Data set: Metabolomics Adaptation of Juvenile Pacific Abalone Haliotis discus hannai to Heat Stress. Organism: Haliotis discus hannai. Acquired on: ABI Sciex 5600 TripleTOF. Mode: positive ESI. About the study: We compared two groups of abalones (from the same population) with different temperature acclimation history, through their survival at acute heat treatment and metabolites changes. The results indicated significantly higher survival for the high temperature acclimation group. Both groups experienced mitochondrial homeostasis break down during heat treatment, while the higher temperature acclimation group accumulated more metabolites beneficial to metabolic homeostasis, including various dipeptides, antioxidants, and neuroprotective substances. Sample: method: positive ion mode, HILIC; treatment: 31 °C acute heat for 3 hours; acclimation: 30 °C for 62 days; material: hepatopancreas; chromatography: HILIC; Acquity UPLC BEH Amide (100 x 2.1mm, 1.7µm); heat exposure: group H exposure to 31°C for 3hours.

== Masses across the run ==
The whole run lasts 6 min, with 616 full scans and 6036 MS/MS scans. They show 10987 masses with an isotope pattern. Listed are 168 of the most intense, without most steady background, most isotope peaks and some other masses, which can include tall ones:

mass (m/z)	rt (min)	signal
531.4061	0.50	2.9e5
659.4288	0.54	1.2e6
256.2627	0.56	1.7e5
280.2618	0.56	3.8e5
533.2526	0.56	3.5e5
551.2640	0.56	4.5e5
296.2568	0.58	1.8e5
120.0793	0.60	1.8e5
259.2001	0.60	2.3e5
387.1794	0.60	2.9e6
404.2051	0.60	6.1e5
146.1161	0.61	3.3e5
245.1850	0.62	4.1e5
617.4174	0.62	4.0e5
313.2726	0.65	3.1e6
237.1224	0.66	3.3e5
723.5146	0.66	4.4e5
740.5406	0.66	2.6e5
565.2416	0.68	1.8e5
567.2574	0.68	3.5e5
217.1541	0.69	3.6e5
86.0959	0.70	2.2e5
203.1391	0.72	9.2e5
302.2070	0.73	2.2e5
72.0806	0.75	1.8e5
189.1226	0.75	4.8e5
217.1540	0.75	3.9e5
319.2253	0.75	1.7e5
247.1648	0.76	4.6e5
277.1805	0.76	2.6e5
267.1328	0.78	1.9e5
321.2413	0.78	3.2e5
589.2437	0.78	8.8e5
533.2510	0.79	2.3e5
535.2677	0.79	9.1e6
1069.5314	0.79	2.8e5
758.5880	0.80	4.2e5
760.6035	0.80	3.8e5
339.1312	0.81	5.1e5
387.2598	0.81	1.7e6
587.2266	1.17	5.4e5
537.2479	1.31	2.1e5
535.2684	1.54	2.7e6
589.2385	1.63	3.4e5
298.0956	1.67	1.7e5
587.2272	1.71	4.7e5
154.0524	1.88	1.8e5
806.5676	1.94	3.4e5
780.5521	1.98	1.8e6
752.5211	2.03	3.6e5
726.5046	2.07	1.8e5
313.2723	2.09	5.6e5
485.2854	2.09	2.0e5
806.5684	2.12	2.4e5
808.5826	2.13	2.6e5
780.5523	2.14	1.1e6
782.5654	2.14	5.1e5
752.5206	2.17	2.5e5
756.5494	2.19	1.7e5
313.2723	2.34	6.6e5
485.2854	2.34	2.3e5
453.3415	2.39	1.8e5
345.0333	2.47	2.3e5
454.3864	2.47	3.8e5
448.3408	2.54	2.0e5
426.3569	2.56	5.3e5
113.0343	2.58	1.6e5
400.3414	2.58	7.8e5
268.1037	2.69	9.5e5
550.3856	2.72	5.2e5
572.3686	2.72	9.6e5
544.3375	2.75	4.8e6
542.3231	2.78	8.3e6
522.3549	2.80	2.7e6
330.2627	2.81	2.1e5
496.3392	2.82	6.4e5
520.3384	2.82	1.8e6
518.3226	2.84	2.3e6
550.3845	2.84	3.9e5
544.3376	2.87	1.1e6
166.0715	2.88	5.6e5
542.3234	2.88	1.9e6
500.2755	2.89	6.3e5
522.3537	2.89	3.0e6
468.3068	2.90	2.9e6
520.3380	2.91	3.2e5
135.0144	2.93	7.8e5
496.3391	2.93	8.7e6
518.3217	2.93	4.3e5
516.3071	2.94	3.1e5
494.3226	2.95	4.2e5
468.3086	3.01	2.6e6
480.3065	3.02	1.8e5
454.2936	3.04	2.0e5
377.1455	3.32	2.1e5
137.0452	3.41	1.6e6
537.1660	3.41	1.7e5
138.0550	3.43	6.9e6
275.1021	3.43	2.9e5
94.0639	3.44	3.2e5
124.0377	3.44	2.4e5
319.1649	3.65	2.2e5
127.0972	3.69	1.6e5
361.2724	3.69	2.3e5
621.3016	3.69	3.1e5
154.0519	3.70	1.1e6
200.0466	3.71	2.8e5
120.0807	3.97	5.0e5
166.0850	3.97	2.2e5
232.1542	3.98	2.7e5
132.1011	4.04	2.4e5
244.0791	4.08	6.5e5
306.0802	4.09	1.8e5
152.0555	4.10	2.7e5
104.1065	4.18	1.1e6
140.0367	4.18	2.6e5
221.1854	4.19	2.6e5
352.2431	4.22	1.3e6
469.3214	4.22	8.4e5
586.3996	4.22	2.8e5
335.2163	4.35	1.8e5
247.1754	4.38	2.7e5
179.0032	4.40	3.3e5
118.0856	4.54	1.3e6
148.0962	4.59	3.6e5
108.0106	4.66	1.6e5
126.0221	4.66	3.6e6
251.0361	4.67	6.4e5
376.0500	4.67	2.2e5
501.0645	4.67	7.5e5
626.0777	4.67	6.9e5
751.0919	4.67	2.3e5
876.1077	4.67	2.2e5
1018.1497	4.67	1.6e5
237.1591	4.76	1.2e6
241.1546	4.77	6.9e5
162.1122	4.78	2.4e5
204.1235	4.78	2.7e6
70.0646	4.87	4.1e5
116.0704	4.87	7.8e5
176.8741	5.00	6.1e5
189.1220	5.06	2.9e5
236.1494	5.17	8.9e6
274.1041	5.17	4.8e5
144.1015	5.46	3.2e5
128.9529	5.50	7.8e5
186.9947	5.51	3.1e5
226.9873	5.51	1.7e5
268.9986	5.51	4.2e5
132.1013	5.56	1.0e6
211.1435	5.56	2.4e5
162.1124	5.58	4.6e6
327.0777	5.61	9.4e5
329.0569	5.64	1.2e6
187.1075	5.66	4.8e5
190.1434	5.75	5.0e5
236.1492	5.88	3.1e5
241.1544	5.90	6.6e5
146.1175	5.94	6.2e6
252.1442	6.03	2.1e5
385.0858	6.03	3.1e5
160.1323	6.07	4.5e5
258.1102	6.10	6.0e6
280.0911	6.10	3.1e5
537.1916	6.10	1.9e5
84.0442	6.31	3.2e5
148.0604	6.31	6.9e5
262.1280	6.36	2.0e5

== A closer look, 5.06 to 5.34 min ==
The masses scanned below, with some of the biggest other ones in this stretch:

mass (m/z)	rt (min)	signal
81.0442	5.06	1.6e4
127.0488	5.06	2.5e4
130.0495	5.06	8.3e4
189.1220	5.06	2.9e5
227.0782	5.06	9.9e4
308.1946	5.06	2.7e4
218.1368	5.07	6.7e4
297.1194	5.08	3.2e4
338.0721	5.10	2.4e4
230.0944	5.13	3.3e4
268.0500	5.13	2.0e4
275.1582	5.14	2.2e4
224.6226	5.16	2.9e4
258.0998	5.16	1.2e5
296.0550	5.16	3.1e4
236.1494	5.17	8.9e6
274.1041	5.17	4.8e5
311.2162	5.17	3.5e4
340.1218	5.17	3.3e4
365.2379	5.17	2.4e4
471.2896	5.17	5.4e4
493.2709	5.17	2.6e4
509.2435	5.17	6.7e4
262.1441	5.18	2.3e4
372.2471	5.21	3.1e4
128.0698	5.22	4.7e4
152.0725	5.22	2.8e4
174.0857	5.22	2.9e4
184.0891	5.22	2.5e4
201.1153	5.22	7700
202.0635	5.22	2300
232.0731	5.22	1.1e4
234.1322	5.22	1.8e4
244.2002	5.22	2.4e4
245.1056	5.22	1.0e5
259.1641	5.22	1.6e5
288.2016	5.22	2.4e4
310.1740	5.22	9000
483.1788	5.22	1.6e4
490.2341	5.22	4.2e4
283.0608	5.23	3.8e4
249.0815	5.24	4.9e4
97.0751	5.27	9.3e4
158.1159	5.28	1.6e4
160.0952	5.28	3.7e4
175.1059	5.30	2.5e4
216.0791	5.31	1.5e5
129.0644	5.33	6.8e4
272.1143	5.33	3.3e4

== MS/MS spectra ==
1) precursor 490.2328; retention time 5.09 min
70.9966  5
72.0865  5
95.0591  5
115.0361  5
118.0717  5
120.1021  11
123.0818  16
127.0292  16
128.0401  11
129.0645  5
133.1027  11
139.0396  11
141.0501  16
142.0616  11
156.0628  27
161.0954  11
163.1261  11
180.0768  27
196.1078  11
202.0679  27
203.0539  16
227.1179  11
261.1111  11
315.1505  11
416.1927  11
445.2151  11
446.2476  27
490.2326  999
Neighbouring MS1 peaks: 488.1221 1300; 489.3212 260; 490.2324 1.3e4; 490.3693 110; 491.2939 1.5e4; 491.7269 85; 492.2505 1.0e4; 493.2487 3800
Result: Mass differences fit CO2 to 446.2476, CH3NO to 445.2151. Small ions: 133.1027 C10H13+, 120.1021 C5H14NO2+.

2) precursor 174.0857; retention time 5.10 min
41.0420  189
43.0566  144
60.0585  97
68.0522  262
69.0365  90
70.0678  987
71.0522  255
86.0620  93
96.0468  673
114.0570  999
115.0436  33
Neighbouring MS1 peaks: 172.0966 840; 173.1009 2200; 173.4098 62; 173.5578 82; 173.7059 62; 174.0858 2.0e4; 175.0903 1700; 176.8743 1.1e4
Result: No annotation.

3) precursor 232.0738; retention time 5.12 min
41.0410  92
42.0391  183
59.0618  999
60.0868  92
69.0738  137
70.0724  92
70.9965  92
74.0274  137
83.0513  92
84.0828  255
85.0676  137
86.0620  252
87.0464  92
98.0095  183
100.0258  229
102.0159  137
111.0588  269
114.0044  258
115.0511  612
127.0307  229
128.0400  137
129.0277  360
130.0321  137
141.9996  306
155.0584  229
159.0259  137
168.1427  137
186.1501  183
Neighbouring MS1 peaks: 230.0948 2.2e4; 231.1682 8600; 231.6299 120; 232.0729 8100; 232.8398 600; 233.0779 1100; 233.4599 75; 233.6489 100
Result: Small ions: 86.0620 C4H8NO+, 84.0828 C5H10N+, 83.0513 C5H7O+.

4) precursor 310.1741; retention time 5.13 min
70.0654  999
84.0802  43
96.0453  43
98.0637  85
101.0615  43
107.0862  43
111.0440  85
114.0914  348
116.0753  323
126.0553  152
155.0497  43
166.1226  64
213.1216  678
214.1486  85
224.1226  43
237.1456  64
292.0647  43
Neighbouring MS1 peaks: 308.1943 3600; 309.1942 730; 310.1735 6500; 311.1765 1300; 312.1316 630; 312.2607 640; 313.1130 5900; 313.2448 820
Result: Likely Pro-Pro-Pro, O=C(O)C1CCCN1C(=O)C1CCCN1C(=O)C1CCCN1 or a close isomer (C15H23N3O4, [M+H]+). Confidence 0.74. Likely class: Polypeptides. A better scan would help confirm this.
Assigned peaks: 166.1226 = C10H16NO+; 155.0497 = C11H7O+; 126.0553 = C6H8NO2+; 114.0914 = C6H12NO+; 111.0440 = C6H7O2+; 107.0862 = C8H11+; 101.0615 = C5H9O2+; 96.0453 = C5H6NO+; 84.0802 = C5H10N+; 70.0654 = C4H8N+

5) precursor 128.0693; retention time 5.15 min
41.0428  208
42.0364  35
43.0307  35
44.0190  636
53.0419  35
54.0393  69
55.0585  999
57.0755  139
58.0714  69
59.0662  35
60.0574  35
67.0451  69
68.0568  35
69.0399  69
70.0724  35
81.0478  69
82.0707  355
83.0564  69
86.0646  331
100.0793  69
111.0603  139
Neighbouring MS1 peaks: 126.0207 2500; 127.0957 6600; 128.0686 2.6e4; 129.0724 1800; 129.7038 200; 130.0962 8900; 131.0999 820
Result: Tentative composition C6H10NO2+. Much of the strong signal is not assigned to this ion.

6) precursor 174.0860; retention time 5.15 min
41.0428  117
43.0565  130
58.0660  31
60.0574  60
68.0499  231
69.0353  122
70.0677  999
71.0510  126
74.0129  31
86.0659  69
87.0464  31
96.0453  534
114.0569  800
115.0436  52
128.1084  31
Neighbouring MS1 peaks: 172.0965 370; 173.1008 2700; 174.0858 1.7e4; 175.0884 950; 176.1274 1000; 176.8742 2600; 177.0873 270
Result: C6H12N3O3+; most likely C6H11N3O3 as [M+H]+. No structure assigned. Confidence 0.85. Likely class: Carboxylic acids and derivatives.
Assigned peaks: 114.0569 = C5H8NO2+; 96.0453 = C5H6NO+; 71.0510 = C4H7O+; 69.0353 = C4H5O+; 68.0499 = C4H6N+
Possible structures for C6H11N3O3 [M+H]+ (probability): 2-oxoarginine, N=C(N)NCCCC(=O)C(=O)O (0.44); 5-(hydrazinylmethylideneamino)-2-oxopentanoic acid, NN=CNCCCC(=O)C(=O)O (0.04); none of these (0.52)

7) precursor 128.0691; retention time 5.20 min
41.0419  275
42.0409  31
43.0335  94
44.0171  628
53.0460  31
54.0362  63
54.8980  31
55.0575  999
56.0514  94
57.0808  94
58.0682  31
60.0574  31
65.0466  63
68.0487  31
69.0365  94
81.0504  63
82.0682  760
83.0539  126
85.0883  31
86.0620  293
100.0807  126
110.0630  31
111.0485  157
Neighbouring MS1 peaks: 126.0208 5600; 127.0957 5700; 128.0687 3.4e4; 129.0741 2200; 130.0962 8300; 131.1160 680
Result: C6H10NO2+; most likely C6H9NO2 as [M+H]+. No structure assigned. Much of the strong signal is not assigned to this ion.

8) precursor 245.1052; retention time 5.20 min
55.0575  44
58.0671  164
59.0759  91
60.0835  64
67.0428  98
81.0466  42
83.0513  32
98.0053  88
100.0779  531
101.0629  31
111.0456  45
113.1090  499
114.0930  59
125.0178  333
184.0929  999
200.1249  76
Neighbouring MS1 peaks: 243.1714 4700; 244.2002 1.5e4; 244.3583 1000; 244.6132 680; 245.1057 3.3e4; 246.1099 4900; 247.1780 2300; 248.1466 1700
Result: Ion formula C9H17N4O2S+; adduct and structure open. Confidence 0.95.
Assigned peaks: 184.0929 = C8H14N3S+; 125.0178 = C5H5N2S+; 114.0930 = C6H12NO+; 113.1090 = C6H13N2+; 111.0456 = C6H7O2+; 100.0779 = C5H10NO+; 98.0053 = C4H4NS+; 81.0466 = C4H5N2+; 58.0671 = C3H8N+

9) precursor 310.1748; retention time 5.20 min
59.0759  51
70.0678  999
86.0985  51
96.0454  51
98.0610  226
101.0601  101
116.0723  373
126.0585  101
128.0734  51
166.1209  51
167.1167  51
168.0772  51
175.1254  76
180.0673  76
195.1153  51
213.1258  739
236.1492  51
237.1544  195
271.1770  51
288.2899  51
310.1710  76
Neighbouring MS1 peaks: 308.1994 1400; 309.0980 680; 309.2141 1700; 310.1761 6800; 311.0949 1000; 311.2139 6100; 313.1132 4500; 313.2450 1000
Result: Ion formula C15H24N3O4+; adduct and structure open. Confidence 1.00. Likely class: Polypeptides.
Assigned peaks: 213.1258 = C10H17N2O3+; 195.1153 = C10H15N2O2+; 180.0673 = C9H10NO3+; 175.1254 = C11H15N2+; 168.0772 = C7H10N3O2+; 166.1209 = C5H16N3O3+; 116.0723 = C5H10NO2+; 101.0601 = C5H9O2+; 98.0610 = C5H8NO+; 96.0454 = C5H6NO+; 86.0985 = C5H12N+

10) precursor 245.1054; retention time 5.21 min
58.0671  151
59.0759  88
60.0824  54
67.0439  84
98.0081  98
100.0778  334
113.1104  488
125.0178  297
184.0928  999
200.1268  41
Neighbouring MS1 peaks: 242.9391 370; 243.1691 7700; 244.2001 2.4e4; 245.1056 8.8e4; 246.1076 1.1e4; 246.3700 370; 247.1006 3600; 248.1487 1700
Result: Ion formula C9H17N4O2S+; adduct and structure open. Confidence 0.95.
Assigned peaks: 184.0928 = C8H14N3S+; 125.0178 = C5H5N2S+; 100.0778 = C5H10NO+; 98.0081 = C4H4NS+; 60.0824 = C3H10N+; 58.0671 = C3H8N+

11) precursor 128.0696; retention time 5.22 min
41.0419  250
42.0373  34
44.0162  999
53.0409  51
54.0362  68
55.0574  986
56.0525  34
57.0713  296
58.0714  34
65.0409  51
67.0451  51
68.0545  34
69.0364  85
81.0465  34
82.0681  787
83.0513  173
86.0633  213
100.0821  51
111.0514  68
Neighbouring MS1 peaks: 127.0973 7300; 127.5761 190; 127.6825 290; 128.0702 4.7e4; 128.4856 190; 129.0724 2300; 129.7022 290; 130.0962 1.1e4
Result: Tentative composition C6H10NO2+. Much of the strong signal is not assigned to this ion.

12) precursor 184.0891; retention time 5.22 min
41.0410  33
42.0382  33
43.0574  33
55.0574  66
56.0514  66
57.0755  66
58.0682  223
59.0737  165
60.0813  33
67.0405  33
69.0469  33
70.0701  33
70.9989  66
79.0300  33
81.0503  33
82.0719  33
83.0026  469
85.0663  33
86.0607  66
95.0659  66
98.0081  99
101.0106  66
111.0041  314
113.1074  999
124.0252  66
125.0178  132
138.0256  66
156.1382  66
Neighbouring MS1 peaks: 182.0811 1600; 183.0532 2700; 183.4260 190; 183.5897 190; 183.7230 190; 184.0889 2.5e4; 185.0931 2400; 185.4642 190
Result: Mass differences fit C3H9N to 125.0178. Small ions: 56.0514 C3H6N+.

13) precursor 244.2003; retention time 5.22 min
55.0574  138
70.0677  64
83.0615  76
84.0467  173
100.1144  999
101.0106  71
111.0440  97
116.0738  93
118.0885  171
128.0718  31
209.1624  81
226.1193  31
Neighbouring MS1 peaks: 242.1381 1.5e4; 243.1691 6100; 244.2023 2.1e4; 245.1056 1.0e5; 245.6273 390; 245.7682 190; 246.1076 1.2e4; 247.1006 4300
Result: Tentative composition C12H26N3O2+. Another ion of the same compound would help confirm this. Confidence 0.89.
Assigned peaks: 118.0885 = C5H12NO2+; 111.0440 = C6H7O2+; 100.1144 = C6H14N+; 83.0615 = C4H7N2+

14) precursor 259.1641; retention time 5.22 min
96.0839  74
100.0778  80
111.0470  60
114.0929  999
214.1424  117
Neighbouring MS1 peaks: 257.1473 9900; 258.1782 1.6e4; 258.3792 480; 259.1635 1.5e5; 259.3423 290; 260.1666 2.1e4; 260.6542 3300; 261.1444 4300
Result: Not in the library, but it fragments like a known compound (CCCC(=O)NCCCCCC(=O)O) offset by +57.0215 = +C2H3NO. Ion C12H23N2O4+, neutral C12H22N2O4. The link is tentative.
Assigned peaks: 114.0929 = C6H12NO+; 100.0778 = C5H10NO+

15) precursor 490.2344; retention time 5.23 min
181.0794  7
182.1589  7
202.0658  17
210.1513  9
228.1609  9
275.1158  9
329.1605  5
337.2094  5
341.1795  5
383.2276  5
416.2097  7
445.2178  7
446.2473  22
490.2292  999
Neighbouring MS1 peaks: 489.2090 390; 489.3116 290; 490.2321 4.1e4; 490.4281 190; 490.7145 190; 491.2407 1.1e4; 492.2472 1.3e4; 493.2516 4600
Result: Mass differences fit CO2 to 446.2473, CH3NO to 445.2178.

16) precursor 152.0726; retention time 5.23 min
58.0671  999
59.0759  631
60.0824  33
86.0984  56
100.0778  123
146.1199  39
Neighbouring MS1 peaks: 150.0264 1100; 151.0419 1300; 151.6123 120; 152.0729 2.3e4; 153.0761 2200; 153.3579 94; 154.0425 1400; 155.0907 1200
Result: Small ions: 86.0984 C5H12N+, 58.0671 C3H8N+.

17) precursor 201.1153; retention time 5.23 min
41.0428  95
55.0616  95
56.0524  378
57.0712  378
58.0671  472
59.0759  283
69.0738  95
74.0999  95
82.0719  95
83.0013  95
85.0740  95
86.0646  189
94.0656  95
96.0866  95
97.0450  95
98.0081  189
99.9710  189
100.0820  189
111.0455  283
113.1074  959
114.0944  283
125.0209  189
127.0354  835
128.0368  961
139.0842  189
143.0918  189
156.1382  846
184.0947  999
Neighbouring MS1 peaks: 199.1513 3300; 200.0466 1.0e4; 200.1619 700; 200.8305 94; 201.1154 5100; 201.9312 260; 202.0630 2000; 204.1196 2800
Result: Small ions: 113.1074 C6H13N2+, 57.0712 C4H9+.

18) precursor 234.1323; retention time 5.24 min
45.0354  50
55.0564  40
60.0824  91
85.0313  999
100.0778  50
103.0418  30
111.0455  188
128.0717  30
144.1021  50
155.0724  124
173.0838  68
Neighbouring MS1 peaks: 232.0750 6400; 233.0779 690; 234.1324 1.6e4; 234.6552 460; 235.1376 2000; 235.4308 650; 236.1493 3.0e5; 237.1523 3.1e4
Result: Ion formula C10H20NO5+; adduct and structure open. Much of the strong signal is not assigned to this ion.

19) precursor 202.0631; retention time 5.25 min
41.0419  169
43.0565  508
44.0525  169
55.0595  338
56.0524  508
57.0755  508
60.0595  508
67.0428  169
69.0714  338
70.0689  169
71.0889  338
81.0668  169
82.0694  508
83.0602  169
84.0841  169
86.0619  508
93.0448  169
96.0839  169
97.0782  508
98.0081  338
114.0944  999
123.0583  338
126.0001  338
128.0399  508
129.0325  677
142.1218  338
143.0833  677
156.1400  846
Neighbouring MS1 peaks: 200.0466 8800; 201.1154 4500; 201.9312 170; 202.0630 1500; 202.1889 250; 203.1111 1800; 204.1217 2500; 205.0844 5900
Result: Small ions: 86.0619 C4H8NO+, 69.0714 C5H9+.

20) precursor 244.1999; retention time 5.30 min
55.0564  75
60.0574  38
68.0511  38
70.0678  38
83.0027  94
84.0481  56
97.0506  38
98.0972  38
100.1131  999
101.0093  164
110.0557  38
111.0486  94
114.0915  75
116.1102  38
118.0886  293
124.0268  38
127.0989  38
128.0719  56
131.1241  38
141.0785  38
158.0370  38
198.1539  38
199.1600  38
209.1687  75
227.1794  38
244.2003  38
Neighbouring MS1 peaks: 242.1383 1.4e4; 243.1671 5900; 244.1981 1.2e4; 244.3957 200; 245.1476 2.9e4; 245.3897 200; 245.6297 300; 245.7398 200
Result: Tentative composition C12H26N3O2+. Another ion of the same compound would help confirm this. Confidence 0.86.
Assigned peaks: 128.0719 = C6H10NO2+; 118.0886 = C5H12NO2+; 114.0915 = C6H12NO+; 100.1131 = C6H14N+

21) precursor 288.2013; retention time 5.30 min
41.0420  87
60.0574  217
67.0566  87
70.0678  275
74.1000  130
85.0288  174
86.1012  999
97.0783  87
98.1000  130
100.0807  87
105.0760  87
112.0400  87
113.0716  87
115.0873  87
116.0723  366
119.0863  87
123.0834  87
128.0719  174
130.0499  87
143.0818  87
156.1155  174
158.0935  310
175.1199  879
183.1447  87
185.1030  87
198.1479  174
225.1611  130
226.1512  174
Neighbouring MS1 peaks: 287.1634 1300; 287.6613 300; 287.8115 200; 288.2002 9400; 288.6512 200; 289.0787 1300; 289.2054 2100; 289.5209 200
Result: Ion formula C12H26N5O3+; adduct and structure open. Confidence 0.92. Likely class: Carboxylic acids and derivatives.
Assigned peaks: 185.1030 = C7H13N4O2+; 175.1199 = C6H15N4O2+; 158.0935 = C6H12N3O2+; 143.0818 = C6H11N2O2+; 130.0499 = C5H8NO3+; 128.0719 = C6H10NO2+; 119.0863 = C9H11+; 116.0723 = C5H10NO2+; 115.0873 = C5H11N2O+; 113.0716 = C5H9N2O+; 112.0400 = C5H6NO2+; 97.0783 = C5H9N2+; 85.0288 = C4H5O2+

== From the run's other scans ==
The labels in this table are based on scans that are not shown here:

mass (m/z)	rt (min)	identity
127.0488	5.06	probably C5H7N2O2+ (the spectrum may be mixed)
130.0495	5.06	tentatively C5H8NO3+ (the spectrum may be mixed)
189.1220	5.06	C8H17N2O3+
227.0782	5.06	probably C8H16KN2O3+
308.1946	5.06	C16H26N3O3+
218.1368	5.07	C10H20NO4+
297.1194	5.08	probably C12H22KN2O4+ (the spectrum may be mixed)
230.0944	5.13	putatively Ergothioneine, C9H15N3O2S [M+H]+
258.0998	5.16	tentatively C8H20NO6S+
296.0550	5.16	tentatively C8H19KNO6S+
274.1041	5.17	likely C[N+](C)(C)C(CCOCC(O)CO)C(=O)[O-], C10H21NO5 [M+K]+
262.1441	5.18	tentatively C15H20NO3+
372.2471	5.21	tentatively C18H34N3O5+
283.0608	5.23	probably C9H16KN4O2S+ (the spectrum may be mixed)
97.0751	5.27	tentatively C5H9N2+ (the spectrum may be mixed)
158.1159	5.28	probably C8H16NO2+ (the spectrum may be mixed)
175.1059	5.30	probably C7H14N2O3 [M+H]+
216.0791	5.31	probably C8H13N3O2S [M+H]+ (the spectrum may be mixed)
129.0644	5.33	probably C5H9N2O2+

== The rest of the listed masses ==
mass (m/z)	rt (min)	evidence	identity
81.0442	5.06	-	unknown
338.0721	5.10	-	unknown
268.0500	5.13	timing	probably [M+K]+ of the molecule that gives 230.0944 (putatively Ergothioneine)
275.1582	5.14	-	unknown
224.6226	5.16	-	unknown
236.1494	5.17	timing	probably [M+H]+ of the molecule that gives 274.1041 (likely C[N+](C)(C)C(CCOCC(O)CO)C(=O)[O-])
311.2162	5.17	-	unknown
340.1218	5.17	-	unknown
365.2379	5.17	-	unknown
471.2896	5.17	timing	probably [2M+H]+ of the molecule that gives 274.1041 (likely C[N+](C)(C)C(CCOCC(O)CO)C(=O)[O-])
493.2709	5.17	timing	probably [2M+Na]+ of the molecule that gives 274.1041 (likely C[N+](C)(C)C(CCOCC(O)CO)C(=O)[O-])
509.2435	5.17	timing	probably [2M+K]+ of the molecule that gives 274.1041 (likely C[N+](C)(C)C(CCOCC(O)CO)C(=O)[O-])
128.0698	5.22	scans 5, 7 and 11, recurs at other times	probably C6H9NO2 [M+H]+ (the spectrum may be mixed) (perhaps background, or a peak's tail)
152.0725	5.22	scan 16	unknown
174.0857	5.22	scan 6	probably C6H11N3O3 [M+H]+
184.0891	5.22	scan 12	unknown
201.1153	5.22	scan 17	unknown
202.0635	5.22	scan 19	unknown
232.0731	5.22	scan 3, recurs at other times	unknown (perhaps background, or a peak's tail)
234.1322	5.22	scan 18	probably C10H20NO5+ (the spectrum may be mixed)
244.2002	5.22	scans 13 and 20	tentatively C12H26N3O2+
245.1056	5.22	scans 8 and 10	C9H17N4O2S+
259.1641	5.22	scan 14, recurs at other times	C12H23N2O4+ (perhaps background, or a peak's tail)
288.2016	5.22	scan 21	C12H26N5O3+
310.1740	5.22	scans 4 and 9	likely Pro-Pro-Pro or an isomer, C15H23N3O4 [M+H]+
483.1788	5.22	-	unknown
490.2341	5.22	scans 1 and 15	unknown
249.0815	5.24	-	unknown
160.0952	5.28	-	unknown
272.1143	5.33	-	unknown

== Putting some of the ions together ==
- At 5.13 min, 2 masses probably come from one molecule, putatively Ergothioneine (C9H15N3O2S): 230.0944 [M+H]+ and 268.0500 [M+K]+.
- At 5.17 min, 5 masses probably come from one molecule, likely C[N+](C)(C)C(CCOCC(O)CO)C(=O)[O-] (C10H21NO5): 274.1041 [M+K]+, 236.1494 [M+H]+, 471.2896 [2M+H]+, 493.2709 [2M+Na]+ and 509.2435 [2M+K]+.